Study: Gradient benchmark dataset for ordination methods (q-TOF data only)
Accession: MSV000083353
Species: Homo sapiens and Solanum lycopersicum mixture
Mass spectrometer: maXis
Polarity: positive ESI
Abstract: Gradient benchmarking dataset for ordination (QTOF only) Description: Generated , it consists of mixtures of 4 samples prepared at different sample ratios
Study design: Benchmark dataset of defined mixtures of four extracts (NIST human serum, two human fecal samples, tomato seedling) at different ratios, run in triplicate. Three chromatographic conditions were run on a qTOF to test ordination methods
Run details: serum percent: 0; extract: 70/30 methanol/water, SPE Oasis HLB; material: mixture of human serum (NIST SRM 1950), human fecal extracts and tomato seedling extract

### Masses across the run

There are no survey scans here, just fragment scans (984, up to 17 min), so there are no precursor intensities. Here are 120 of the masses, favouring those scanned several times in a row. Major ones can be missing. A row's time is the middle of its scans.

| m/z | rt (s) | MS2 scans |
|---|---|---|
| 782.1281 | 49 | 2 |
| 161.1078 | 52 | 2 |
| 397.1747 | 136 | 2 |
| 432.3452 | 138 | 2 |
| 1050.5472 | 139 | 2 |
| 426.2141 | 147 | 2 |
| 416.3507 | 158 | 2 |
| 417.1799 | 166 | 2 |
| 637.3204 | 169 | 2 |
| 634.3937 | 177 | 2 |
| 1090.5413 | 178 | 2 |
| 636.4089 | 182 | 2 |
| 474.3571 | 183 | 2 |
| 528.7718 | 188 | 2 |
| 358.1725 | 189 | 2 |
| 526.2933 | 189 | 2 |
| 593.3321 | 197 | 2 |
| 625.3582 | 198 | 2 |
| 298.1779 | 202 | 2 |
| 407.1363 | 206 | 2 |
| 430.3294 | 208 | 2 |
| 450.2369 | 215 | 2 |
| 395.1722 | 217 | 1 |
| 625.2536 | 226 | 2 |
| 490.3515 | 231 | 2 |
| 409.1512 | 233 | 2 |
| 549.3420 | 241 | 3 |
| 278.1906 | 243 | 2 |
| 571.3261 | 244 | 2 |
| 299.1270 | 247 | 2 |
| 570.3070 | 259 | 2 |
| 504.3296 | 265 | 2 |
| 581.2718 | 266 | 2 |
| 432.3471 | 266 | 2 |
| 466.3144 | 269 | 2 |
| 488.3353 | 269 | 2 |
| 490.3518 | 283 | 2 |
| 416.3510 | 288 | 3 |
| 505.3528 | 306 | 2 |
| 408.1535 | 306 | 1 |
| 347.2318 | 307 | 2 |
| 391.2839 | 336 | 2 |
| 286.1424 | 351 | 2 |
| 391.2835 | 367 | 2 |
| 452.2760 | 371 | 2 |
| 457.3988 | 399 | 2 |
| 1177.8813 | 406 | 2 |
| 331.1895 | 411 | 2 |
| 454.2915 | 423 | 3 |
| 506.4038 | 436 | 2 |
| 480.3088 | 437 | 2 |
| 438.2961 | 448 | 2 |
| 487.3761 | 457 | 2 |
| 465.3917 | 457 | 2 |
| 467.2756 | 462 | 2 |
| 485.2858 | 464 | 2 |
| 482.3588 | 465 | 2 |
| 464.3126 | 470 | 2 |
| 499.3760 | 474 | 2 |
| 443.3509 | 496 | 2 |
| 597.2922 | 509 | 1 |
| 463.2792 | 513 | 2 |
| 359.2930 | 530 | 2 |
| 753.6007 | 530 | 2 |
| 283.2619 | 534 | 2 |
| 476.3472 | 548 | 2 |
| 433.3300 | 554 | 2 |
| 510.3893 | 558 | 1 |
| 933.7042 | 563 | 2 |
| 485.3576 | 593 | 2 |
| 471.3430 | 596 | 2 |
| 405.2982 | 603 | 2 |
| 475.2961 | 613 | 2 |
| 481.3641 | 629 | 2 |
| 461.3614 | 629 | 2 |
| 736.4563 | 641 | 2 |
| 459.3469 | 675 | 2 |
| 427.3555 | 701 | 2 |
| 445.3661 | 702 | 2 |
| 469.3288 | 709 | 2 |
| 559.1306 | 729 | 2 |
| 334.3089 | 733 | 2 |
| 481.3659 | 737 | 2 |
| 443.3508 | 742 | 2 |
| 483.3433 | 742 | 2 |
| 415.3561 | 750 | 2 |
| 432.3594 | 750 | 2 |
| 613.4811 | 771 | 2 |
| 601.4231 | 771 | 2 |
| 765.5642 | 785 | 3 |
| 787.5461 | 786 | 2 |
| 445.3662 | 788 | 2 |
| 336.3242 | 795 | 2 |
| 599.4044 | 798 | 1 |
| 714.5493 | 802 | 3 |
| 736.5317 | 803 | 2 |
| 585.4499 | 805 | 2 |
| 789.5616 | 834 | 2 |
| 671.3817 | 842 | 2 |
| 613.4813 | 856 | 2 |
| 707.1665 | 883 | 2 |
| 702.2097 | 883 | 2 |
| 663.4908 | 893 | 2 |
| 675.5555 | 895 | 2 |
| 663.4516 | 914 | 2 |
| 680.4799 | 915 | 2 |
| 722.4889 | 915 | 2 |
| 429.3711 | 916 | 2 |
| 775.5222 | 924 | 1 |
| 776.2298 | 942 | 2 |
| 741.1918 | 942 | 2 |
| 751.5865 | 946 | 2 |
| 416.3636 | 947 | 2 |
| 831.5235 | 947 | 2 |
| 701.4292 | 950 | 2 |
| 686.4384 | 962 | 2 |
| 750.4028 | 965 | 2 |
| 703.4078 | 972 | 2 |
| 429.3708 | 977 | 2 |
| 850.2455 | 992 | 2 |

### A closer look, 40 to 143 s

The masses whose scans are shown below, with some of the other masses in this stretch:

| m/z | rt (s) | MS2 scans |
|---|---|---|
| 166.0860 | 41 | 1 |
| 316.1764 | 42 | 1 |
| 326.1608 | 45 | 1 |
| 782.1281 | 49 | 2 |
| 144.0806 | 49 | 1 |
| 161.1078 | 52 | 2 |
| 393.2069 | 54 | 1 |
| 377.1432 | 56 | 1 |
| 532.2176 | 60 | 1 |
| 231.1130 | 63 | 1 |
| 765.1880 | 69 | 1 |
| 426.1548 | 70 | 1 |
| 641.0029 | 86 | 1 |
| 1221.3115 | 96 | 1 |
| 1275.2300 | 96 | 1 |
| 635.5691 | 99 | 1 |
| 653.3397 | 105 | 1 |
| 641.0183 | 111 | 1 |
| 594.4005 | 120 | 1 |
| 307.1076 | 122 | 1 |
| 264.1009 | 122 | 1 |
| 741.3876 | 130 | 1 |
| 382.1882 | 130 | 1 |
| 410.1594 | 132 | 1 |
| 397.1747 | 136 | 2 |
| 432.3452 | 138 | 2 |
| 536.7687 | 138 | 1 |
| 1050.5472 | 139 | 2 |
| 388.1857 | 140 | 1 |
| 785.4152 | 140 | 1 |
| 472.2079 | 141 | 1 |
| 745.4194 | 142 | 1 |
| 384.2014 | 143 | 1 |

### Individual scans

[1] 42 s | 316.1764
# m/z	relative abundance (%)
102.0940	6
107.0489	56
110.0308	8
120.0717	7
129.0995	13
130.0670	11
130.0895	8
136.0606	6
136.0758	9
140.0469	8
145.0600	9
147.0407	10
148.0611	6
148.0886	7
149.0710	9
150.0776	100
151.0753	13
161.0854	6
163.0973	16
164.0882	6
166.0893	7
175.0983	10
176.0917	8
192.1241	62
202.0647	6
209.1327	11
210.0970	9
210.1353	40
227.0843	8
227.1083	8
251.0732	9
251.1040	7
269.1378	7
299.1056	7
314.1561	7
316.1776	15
Small ions: 136.0758 C8H10NO+.

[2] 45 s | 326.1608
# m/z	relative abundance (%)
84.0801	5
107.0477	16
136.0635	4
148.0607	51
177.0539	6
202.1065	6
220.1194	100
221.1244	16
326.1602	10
No confident match or formula.

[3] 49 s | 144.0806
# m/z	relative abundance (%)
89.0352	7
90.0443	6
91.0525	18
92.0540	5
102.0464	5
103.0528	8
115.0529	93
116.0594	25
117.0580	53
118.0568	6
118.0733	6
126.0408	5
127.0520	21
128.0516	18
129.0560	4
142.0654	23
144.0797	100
The ion is C10H10N+. Another ion of the same compound would help confirm this.

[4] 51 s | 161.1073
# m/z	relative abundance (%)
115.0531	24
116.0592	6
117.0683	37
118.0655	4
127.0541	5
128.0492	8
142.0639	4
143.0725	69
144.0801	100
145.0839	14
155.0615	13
[M+H]+ of C10H12N2, probably Tryptamine, NCCc1c[nH]c2ccccc12. Class: Indoles and derivatives.
Peaks: m/z 144.0801 C10H10N+ (NH3 lost); m/z 143.0725 C10H9N+•; m/z 118.0655 C8H8N+ (C2H5N lost); m/z 115.0531 C9H7+ (CH6N2 lost)
Chance of each structure for C10H12N2 [M+H]+: Tryptamine, NCCc1c[nH]c2ccccc12 (0.83); none of these (0.17)

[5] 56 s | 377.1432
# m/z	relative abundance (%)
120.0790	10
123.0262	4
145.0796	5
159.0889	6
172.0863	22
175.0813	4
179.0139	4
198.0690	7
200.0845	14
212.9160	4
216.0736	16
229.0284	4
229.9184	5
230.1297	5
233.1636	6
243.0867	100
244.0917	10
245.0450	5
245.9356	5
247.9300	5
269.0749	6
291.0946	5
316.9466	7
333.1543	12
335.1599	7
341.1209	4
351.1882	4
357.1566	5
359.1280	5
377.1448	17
[M+H]+ of C17H20N4O6, probably Riboflavin, Cc1cc2nc3c(=O)[nH]c(=O)nc-3n(CC(O)C(O)C(O)CO)c2cc1C. Class: Pteridines and derivatives.
Peaks: m/z 377.1448 C17H21N4O6+ precursor; m/z 333.1543 C16H21N4O4+ (CO2 lost); m/z 269.0749 C11H13N2O6+ (C6H8N2 lost); m/z 233.1636 C14H21N2O+ (C3N2O5 lost); m/z 216.0736 C8H12N2O5+•; m/z 172.0863 C10H10N3+
Chance of each structure for C17H20N4O6 [M+H]+: Riboflavin, Cc1cc2nc3c(=O)[nH]c(=O)nc-3n(CC(O)C(O)C(O)CO)c2cc1C (0.88); none of these (0.12)

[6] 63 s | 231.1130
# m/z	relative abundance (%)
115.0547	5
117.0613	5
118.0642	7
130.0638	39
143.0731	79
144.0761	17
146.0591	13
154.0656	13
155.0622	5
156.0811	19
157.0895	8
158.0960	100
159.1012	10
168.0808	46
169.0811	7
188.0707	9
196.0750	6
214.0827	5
[M+H]+ of Tetrahydroharman-3-carboxylic acid (C13H14N2O2); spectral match. CC1NC(C(=O)O)Cc2c1[nH]c1ccccc21.
Peaks: m/z 196.0750 C13H10NO+ (H2O + NH3 lost); m/z 188.0707 C11H10NO2+ (C2H5N lost); m/z 168.0808 C12H10N+ (CH5NO2 lost); m/z 158.0960 C11H12N+ (C2H3NO2 lost); m/z 156.0811 C11H10N+ (C2H5NO2 lost); m/z 154.0656 C11H8N+ (C2H7NO2 lost); m/z 146.0591 C9H8NO+ (C4H7NO lost); m/z 143.0731 C10H9N+•; m/z 118.0642 C8H8N+ (C5H7NO2 lost)

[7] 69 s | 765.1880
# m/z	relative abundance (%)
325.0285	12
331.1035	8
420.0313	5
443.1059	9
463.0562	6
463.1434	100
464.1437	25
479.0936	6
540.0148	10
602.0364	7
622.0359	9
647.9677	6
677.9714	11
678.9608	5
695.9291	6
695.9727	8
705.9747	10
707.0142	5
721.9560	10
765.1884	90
Likely quercetin 3-(2G-xylosylrutinoside), CC1OC(OCC2OC(Oc3c(-c4ccc(O)c(O)c4)oc4cc(O)cc(O)c4c3=O)C(OC3OCC(O)C(O)C3O)C(O)C2O)C(O)C(O)C1O or a close isomer (C32H38O20, [M+Na]+). Class: Flavonoids. This scan alone may not settle the call.
Peaks: m/z 765.1884 C32H38NaO20+ precursor; m/z 479.0936 C23H20NaO10+; m/z 331.1035 C14H19O9+
Chance of each structure for C32H38O20 [M+Na]+: quercetin 3-(2G-xylosylrutinoside), CC1OC(OCC2OC(Oc3c(-c4ccc(O)c(O)c4)oc4cc(O)cc(O)c4c3=O)C(OC3OCC(O)C(O)C3O)C(O)C2O)C(O)C(O)C1O (0.07); CC1OC(OCC2OC(Oc3c(-c4ccc(O)c(O)c4)oc4cc(O)cc(O)c4c3=O)C(OC3OCC(O)(CO)C3O)C(O)C2O)C(O)C(O)C1O (0.06); Helicianeoide B, CC1OC(Oc2c(-c3ccc(O)c(O)c3)oc3cc(O)cc(O)c3c2=O)C(OC2OC(COC3OCC(O)C(O)C3O)C(O)C(O)C2O)C(O)C1O (0.03); none of these (0.84)

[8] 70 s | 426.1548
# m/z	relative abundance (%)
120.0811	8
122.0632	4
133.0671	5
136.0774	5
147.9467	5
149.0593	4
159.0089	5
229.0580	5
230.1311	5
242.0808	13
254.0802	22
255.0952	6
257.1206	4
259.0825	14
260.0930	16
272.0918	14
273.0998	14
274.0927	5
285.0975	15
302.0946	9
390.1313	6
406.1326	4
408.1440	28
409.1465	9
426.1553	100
Tentative composition C23H24NO7+.
Peaks: m/z 426.1553 C23H24NO7+ precursor; m/z 408.1440 C23H22NO6+ (H2O lost); m/z 390.1313 C23H20NO5+ (2 H2O lost); m/z 302.0946 C20H14O3+•; m/z 285.0975 C13H17O7+ (C10H7N lost); m/z 274.0927 C11H16NO7+ (C12H8 lost); m/z 273.0998 C15H15NO4+•; m/z 272.0918 C15H14NO4+ (C8H10O3 lost); m/z 259.0825 C14H13NO4+•; m/z 257.1206 C19H15N+•; m/z 254.0802 C15H12NO3+ (C8H12O4 lost); m/z 242.0808 C14H12NO3+ (C9H12O4 lost); m/z 230.1311 C15H18O2+•; m/z 229.0580 C9H11NO6+•; m/z 149.0593 C9H9O2+; m/z 120.0811 C8H10N+

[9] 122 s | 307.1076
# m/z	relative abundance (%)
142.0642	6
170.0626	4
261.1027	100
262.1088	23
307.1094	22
Ion C18H15N2O3+, likely [M+H]+ of C18H14N2O3; structure open.
Peaks: m/z 307.1094 C18H15N2O3+ precursor; m/z 261.1027 C17H13N2O+ (CH2O2 lost); m/z 142.0642 C10H8N+ (C8H7NO3 lost)

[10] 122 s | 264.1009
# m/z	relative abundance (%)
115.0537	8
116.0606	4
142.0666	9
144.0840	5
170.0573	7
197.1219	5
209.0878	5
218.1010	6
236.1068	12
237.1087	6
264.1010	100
The ion is C17H14NO2+.

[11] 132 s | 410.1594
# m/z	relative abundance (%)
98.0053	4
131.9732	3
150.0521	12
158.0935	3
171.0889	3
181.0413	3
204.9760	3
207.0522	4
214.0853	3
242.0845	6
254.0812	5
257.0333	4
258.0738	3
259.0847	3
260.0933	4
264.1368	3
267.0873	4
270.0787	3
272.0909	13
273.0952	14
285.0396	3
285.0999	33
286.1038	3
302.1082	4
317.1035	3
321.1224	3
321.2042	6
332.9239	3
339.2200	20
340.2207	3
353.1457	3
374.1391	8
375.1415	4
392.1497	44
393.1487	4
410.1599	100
Tentative composition C23H24NO6+.
Peaks: m/z 410.1599 C23H24NO6+ precursor; m/z 392.1497 C23H22NO5+ (H2O lost); m/z 374.1391 C23H20NO4+ (2 H2O lost); m/z 285.0999 C16H15NO4+•; m/z 285.0396 C15H9O6+ (C8H15N lost); m/z 272.0909 C15H14NO4+ (C8H10O2 lost); m/z 267.0873 C13H15O6+ (C10H9N lost); m/z 264.1368 C18H18NO+ (C5H6O5 lost); m/z 254.0812 C15H12NO3+ (C8H12O3 lost); m/z 214.0853 C13H12NO2+ (C10H12O4 lost)

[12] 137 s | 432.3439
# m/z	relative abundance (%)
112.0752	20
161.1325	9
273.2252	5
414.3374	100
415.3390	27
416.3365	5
Ion C27H46NO3+, likely [M+H]+ of C27H45NO3; structure open. Class: Steroids and steroid derivatives. This scan alone may not settle the call.
Peaks: m/z 414.3374 C27H44NO2+ (H2O lost); m/z 161.1325 C12H17+; m/z 112.0752 C6H10NO+
Chance of each structure for C27H45NO3 [M+H]+: CC1CNC2C(C)C3C(CC4C5CCC6CC(O)CCC6(C)C5CCC43C)OC2(O)C1 (0.28); CC1CNC2(CC1O)OC1CC3C4CCC5CC(O)CCC5(C)C4CCC3(C)C1C2C (0.05); Peimine, CC1CCC2N(C1)CC1C3CC4C(CC(O)C5CC(O)CCC54C)C3CCC1C2(C)O (0.03); none of these (0.64)

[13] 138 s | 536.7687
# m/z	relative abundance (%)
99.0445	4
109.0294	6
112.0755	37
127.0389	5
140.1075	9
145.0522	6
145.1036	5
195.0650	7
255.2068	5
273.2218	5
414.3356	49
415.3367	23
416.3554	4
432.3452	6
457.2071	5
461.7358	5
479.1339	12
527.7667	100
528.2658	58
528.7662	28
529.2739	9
Small ions: 140.1075 C8H14NO+, 127.0389 C6H7O3+.

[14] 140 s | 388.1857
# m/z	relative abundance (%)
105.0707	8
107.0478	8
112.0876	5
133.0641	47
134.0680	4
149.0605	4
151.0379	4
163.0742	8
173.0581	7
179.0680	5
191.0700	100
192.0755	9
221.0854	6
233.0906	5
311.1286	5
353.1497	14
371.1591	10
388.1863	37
Ion C20H26N3O5+, likely [M+H]+ of C20H25N3O5; structure open.
Peaks: m/z 388.1863 C20H26N3O5+ precursor; m/z 371.1591 C20H23N2O5+ (NH3 lost); m/z 353.1497 C20H21N2O4+ (H2O + NH3 lost); m/z 311.1286 C19H19O4+ (CH7N3O lost); m/z 233.0906 C12H13N2O3+ (C8H13NO2 lost); m/z 191.0700 C11H11O3+ (C9H15N3O2 lost); m/z 163.0742 C10H11O2+; m/z 149.0605 C9H9O2+; m/z 133.0641 C9H9O+; m/z 112.0876 C5H10N3+; m/z 105.0707 C8H9+

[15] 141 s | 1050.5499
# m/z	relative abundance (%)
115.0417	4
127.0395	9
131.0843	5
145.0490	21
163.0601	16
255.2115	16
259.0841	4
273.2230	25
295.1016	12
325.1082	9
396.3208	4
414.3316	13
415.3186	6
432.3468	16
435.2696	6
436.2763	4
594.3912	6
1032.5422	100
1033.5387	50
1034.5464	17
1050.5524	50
Neutral losses: H2O to 1032.5422. Small ions: 127.0395 C6H7O3+.

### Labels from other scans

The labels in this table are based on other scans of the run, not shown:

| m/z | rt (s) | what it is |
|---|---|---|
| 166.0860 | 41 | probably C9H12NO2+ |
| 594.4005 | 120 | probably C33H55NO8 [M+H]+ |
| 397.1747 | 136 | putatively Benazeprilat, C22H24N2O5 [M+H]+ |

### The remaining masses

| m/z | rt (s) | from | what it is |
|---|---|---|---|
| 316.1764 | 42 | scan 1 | unassigned |
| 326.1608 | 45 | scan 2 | unassigned |
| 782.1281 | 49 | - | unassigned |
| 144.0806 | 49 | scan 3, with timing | probably [M+H-NH3]+ of the molecule that gives 161.1078 (likely Tryptamine) |
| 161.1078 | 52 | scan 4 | likely Tryptamine, C10H12N2 [M+H]+ |
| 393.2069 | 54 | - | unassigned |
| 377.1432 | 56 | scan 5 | likely Riboflavin, C17H20N4O6 [M+H]+ |
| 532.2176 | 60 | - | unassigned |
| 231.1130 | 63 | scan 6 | putatively Tetrahydroharman-3-carboxylic acid, C13H14N2O2 [M+H]+ |
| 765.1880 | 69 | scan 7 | likely quercetin 3-(2G-xylosylrutinoside) or an isomer, C32H38O20 [M+Na]+ |
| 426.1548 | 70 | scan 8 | tentatively C23H24NO7+ |
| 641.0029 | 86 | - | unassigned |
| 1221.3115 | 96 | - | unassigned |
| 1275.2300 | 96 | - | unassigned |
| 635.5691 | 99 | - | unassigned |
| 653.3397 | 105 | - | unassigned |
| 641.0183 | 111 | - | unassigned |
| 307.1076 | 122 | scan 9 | probably C18H14N2O3 [M+H]+ |
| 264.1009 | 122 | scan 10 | probably C17H14NO2+ |
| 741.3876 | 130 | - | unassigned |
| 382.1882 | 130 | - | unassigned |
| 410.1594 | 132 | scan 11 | tentatively C23H24NO6+ |
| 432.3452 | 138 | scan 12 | probably C27H45NO3 [M+H]+ |
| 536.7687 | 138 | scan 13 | unassigned |
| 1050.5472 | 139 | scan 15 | unassigned |
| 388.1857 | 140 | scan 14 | probably C20H25N3O5 [M+H]+ |
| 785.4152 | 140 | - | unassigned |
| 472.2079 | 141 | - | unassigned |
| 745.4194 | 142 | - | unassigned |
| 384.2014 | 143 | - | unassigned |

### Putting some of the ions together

- At 52 s, 2 masses probably come from one molecule, likely Tryptamine (C10H12N2): 161.1078 [M+H]+ and 144.0806 [M+H-NH3]+.